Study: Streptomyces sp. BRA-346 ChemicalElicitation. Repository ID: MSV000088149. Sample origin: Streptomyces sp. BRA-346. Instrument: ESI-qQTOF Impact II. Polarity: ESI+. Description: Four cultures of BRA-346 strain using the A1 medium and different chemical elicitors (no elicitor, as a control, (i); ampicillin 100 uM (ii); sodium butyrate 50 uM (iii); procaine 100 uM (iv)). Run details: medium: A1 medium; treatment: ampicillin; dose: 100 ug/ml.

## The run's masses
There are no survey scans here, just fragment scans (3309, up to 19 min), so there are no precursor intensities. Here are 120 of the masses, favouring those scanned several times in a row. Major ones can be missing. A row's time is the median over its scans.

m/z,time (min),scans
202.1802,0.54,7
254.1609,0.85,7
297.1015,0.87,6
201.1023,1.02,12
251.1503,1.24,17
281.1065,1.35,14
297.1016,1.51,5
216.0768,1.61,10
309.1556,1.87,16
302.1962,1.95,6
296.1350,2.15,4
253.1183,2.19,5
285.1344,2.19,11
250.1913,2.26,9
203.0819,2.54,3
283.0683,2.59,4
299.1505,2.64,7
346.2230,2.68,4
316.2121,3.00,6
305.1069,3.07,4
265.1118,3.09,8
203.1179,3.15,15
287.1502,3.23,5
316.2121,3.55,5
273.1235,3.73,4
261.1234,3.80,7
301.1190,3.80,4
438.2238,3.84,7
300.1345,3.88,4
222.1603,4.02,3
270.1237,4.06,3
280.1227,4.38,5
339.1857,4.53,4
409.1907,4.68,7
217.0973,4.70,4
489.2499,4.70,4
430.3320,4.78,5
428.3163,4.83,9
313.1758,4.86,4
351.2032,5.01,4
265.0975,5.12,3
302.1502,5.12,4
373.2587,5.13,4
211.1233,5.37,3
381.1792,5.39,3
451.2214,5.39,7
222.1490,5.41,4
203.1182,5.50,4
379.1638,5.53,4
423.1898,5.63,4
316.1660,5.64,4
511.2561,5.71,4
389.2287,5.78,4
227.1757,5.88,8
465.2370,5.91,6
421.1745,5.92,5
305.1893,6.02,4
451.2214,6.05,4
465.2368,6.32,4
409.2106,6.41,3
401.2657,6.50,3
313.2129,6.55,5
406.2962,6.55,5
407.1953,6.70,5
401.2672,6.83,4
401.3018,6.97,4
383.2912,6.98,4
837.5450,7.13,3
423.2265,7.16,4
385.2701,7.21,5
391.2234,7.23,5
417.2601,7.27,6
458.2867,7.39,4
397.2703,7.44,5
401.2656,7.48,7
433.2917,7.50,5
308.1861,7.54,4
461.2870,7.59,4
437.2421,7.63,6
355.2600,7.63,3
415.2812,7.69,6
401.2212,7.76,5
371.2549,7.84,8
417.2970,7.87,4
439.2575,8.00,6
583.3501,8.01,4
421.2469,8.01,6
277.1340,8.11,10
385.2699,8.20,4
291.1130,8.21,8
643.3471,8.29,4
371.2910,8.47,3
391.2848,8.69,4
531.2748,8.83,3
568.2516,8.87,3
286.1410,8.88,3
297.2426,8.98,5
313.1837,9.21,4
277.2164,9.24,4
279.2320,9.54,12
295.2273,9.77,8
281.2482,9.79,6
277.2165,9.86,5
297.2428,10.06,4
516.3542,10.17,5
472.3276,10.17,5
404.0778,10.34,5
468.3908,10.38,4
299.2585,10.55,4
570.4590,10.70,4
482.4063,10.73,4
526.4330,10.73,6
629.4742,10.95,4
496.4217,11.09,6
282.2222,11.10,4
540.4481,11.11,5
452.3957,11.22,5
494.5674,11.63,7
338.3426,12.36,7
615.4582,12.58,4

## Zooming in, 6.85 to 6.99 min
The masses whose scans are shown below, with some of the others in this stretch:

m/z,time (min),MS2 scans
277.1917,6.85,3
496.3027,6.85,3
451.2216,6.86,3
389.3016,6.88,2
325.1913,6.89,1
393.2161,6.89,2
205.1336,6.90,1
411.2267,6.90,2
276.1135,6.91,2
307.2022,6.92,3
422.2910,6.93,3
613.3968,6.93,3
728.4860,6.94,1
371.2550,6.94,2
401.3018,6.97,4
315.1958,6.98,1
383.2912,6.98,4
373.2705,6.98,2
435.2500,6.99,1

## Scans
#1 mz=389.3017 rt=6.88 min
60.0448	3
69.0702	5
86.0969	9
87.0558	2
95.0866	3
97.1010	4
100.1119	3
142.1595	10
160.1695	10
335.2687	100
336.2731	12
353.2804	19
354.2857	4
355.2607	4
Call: C20H41N2O5+; most likely C20H40N2O5 as [M+H]+. No structure assigned. Confidence 0.83. Likely class: Carboxylic acids and derivatives.
Peak formulas, by exact mass:
- 69.0702 C5H9+
- 86.0969 C5H12N+
- 142.1595 C9H20N+
- 160.1695 C9H22NO+
- 353.2804 C20H37N2O3+
- 355.2607 C19H35N2O4+

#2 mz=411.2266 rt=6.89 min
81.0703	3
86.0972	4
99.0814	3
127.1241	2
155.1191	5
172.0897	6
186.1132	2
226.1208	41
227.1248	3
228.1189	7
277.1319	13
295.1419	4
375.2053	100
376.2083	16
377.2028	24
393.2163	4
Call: C19H36KN2O5+; most likely C19H36N2O5 as [M+K]+. No structure assigned. This ion alone may not settle the call. Confidence 0.85.
Peak formulas, by exact mass:
- 86.0972 C5H12N+
- 155.1191 C8H15N2O+
- 226.1208 C10H21KNO2+
- 277.1319 C13H22KN2O2+
- 375.2053 C19H32KN2O3+
- 393.2163 C19H34KN2O4+

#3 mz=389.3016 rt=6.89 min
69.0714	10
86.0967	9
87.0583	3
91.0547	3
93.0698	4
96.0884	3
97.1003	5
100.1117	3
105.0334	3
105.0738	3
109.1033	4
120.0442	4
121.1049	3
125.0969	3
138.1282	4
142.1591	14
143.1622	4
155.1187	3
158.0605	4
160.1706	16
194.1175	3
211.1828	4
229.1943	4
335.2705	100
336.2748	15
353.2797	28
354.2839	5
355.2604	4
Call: C20H41N2O5+; most likely C20H40N2O5 as [M+H]+. No structure assigned. Confidence 0.81.
Peak formulas, by exact mass:
- 86.0967 C5H12N+
- 138.1282 C9H16N+
- 142.1591 C9H20N+
- 160.1706 C9H22NO+
- 335.2705 C20H35N2O2+
- 353.2797 C20H37N2O3+

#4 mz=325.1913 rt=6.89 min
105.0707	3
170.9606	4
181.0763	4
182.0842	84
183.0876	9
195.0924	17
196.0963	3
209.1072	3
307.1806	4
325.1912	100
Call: Ion formula C20H25N2O2+; adduct and structure open. Confidence 0.97.
Peak formulas, by exact mass:
- 181.0763 C12H9N2+
- 182.0842 C12H10N2+•
- 195.0924 C13H11N2+
- 307.1806 C20H23N2O+
- 325.1912 C20H25N2O2+ (precursor)

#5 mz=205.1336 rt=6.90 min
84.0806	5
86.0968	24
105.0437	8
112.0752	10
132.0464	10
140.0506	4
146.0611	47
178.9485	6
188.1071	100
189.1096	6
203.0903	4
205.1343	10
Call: Ion formula C12H17N2O+; adduct and structure open. Confidence 0.98.
Structure candidates for C12H16N2O [M+H]+, most likely first:
- 2-(2-methylpropyl)-2,3-dihydro-1H-quinazolin-4-one, CC(C)CC1NC(=O)c2ccccc2N1 0.43
- none of these 0.57
Peak formulas, by exact mass:
- 84.0806 C5H10N+
- 86.0968 C5H12N+
- 146.0611 C9H8NO+
- 188.1071 C12H14NO+
- 205.1343 C12H17N2O+ (precursor)

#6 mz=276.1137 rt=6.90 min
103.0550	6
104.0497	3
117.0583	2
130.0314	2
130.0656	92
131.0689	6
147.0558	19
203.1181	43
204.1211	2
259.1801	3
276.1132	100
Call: C17H14N3O+; most likely C17H13N3O as [M+H]+. No structure assigned. Confidence 0.96.
Peak formulas, by exact mass:
- 103.0550 C8H7+
- 130.0656 C9H8N+
- 147.0558 C8H7N2O+
- 276.1132 C17H14N3O+ (precursor)

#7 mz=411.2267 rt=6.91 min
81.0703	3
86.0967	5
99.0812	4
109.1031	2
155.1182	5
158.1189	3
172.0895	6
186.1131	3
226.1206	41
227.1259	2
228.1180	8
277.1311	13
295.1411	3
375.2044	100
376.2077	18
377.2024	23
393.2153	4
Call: C19H36KN2O5+; most likely C19H36N2O5 as [M+K]+. No structure assigned. This ion alone may not settle the call. Confidence 0.79.
Peak formulas, by exact mass:
- 86.0967 C5H12N+
- 99.0812 C6H11O+
- 155.1182 C8H15N2O+
- 226.1206 C10H21KNO2+
- 277.1311 C13H22KN2O2+
- 375.2044 C19H32KN2O3+
- 393.2153 C19H34KN2O4+

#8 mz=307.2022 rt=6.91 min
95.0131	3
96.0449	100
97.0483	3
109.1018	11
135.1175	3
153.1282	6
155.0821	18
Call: Best ion formula, uncertain: C17H27N2O3+. Confidence 0.57.
Peak formulas, by exact mass:
- 96.0449 C5H6NO+
- 109.1018 C8H13+
- 153.1282 C10H17O+
- 155.0821 C7H11N2O2+

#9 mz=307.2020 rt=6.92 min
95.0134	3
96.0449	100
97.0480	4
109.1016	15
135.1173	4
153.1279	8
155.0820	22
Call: Best ion formula, uncertain: C17H27N2O3+. Confidence 0.57.
Peak formulas, by exact mass:
- 96.0449 C5H6NO+
- 109.1016 C8H13+
- 135.1173 C10H15+
- 153.1279 C10H17O+
- 155.0820 C7H11N2O2+

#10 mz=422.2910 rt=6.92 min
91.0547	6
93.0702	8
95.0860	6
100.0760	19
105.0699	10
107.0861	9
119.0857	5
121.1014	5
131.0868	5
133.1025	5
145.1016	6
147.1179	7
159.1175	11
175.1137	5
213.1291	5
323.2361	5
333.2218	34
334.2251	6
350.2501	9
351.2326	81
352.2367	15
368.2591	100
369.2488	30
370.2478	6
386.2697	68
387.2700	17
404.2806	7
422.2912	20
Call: C24H40NO5+; most likely C24H39NO5 as [M+H]+. No structure assigned. Confidence 0.92. Likely class: Steroids and steroid derivatives.
Peak formulas, by exact mass:
- 91.0547 C7H7+
- 93.0702 C7H9+
- 95.0860 C7H11+
- 100.0760 C5H10NO+
- 105.0699 C8H9+
- 107.0861 C8H11+
- 119.0857 C9H11+
- 121.1014 C9H13+
- 131.0868 C10H11+
- 133.1025 C10H13+
- 145.1016 C11H13+
- 147.1179 C11H15+
- 159.1175 C12H15+
- 213.1291 C15H17O+
- 333.2218 C24H29O+
- 350.2501 C24H32NO+
- 351.2326 C24H31O2+
- 368.2591 C24H34NO2+
- 386.2697 C24H36NO3+
- 404.2806 C24H38NO4+
- 422.2912 C24H40NO5+ (precursor)

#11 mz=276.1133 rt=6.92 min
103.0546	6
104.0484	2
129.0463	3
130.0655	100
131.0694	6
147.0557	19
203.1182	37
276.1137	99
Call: C17H14N3O+; most likely C17H13N3O as [M+H]+. No structure assigned. Confidence 0.96.
Peak formulas, by exact mass:
- 103.0546 C8H7+
- 130.0655 C9H8N+
- 147.0557 C8H7N2O+
- 276.1137 C17H14N3O+ (precursor)

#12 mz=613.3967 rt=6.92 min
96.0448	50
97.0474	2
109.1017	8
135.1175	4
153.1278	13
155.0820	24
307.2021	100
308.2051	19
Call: Best ion formula, uncertain: C34H53N4O6+. Confidence 0.87.
Peak formulas, by exact mass:
- 96.0448 C5H6NO+
- 109.1017 C8H13+
- 153.1278 C10H17O+
- 155.0820 C7H11N2O2+
- 307.2021 C17H27N2O3+

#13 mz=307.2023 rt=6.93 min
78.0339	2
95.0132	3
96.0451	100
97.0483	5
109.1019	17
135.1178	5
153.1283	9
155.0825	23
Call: Best ion formula, uncertain: C17H27N2O3+. Confidence 0.57.
Peak formulas, by exact mass:
- 96.0451 C5H6NO+
- 109.1019 C8H13+
- 135.1178 C10H15+
- 153.1283 C10H17O+
- 155.0825 C7H11N2O2+

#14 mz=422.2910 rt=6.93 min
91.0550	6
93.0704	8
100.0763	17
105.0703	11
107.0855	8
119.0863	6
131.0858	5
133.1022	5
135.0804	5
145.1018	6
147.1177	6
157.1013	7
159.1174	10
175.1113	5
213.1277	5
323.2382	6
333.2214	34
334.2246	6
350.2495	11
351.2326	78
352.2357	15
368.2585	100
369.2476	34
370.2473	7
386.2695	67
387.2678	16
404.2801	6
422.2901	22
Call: C24H40NO5+; most likely C24H39NO5 as [M+H]+. No structure assigned. Confidence 0.92.
Peak formulas, by exact mass:
- 91.0550 C7H7+
- 93.0704 C7H9+
- 100.0763 C5H10NO+
- 105.0703 C8H9+
- 107.0855 C8H11+
- 119.0863 C9H11+
- 131.0858 C10H11+
- 133.1022 C10H13+
- 135.0804 C9H11O+
- 145.1018 C11H13+
- 147.1177 C11H15+
- 157.1013 C12H13+
- 159.1174 C12H15+
- 213.1277 C15H17O+
- 323.2382 C23H31O+
- 333.2214 C24H29O+
- 350.2495 C24H32NO+
- 351.2326 C24H31O2+
- 368.2585 C24H34NO2+
- 386.2695 C24H36NO3+
- 404.2801 C24H38NO4+
- 422.2901 C24H40NO5+ (precursor)

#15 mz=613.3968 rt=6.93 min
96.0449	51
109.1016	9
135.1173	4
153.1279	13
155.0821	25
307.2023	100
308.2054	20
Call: Best ion formula, uncertain: C34H53N4O6+. Confidence 0.87.
Peak formulas, by exact mass:
- 96.0449 C5H6NO+
- 109.1016 C8H13+
- 153.1279 C10H17O+
- 155.0821 C7H11N2O2+
- 307.2023 C17H27N2O3+

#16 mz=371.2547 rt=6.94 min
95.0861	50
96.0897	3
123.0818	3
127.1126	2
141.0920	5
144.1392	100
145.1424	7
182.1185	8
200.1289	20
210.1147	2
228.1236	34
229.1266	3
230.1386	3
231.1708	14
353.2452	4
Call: C19H35N2O5+; most likely C19H34N2O5 as [M+H]+. No structure assigned. Confidence 0.86.
Peak formulas, by exact mass:
- 95.0861 C7H11+
- 141.0920 C8H13O2+
- 144.1392 C8H18NO+
- 182.1185 C10H16NO2+
- 200.1289 C10H18NO3+
- 228.1236 C11H18NO4+
- 231.1708 C11H23N2O3+

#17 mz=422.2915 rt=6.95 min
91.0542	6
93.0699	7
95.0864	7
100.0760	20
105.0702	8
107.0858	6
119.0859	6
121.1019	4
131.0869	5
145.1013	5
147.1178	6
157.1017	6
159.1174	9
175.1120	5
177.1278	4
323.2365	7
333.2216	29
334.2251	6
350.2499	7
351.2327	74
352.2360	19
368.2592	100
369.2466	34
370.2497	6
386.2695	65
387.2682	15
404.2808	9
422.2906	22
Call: Ion formula C24H40NO5+; adduct and structure open. Confidence 1.00. Likely class: Steroids and steroid derivatives.
Peak formulas, by exact mass:
- 91.0542 C7H7+
- 93.0699 C7H9+
- 95.0864 C7H11+
- 100.0760 C5H10NO+
- 105.0702 C8H9+
- 107.0858 C8H11+
- 119.0859 C9H11+
- 121.1019 C9H13+
- 131.0869 C10H11+
- 145.1013 C11H13+
- 147.1178 C11H15+
- 157.1017 C12H13+
- 159.1174 C12H15+
- 175.1120 C12H15O+
- 333.2216 C24H29O+
- 350.2499 C24H32NO+
- 351.2327 C24H31O2+
- 368.2592 C24H34NO2+
- 386.2695 C24H36NO3+
- 404.2808 C24H38NO4+
- 422.2906 C24H40NO5+ (precursor)

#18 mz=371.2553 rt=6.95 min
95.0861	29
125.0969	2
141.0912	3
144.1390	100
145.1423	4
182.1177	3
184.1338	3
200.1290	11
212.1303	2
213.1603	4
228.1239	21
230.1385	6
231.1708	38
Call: C19H35N2O5+; most likely C19H34N2O5 as [M+H]+. No structure assigned. Confidence 0.86.
Peak formulas, by exact mass:
- 95.0861 C7H11+
- 144.1390 C8H18NO+
- 200.1290 C10H18NO3+
- 228.1239 C11H18NO4+
- 230.1385 C11H20NO4+
- 231.1708 C11H23N2O3+

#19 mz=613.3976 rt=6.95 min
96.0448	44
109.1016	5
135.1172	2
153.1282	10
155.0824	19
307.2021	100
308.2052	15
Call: Best ion formula, uncertain: C34H53N4O6+. Confidence 0.87.
Peak formulas, by exact mass:
- 96.0448 C5H6NO+
- 109.1016 C8H13+
- 153.1282 C10H17O+
- 155.0824 C7H11N2O2+
- 307.2021 C17H27N2O3+

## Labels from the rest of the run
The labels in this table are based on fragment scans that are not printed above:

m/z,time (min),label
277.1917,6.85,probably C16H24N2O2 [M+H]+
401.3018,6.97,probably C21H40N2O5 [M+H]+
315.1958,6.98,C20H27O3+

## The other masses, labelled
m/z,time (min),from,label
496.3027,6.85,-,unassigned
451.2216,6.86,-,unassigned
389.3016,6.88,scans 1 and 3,probably C20H40N2O5 [M+H]+
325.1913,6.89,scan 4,C20H25N2O2+
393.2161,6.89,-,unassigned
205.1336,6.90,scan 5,C12H17N2O+
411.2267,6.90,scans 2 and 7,probably C19H36N2O5 [M+K]+
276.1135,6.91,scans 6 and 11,probably C17H13N3O [M+H]+
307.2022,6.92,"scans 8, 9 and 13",tentatively C17H27N2O3+
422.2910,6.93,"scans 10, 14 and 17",probably C24H39NO5 [M+H]+
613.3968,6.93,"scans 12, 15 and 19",tentatively C34H53N4O6+
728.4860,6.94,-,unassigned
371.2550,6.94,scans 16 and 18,probably C19H34N2O5 [M+H]+
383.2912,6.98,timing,probably [M+H-H2O]+ of the molecule that gives 401.3018 (C21H40N2O5)
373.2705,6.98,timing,probably [M+H]+ of the molecule that gives 411.2267 (C19H36N2O5)
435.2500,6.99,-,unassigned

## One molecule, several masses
- At 6.90 min, 2 masses probably come from one molecule, C19H36N2O5: 411.2267 [M+K]+ and 373.2705 [M+H]+.
- At 6.97 min, 2 masses probably come from one molecule, C21H40N2O5: 401.3018 [M+H]+ and 383.2912 [M+H-H2O]+.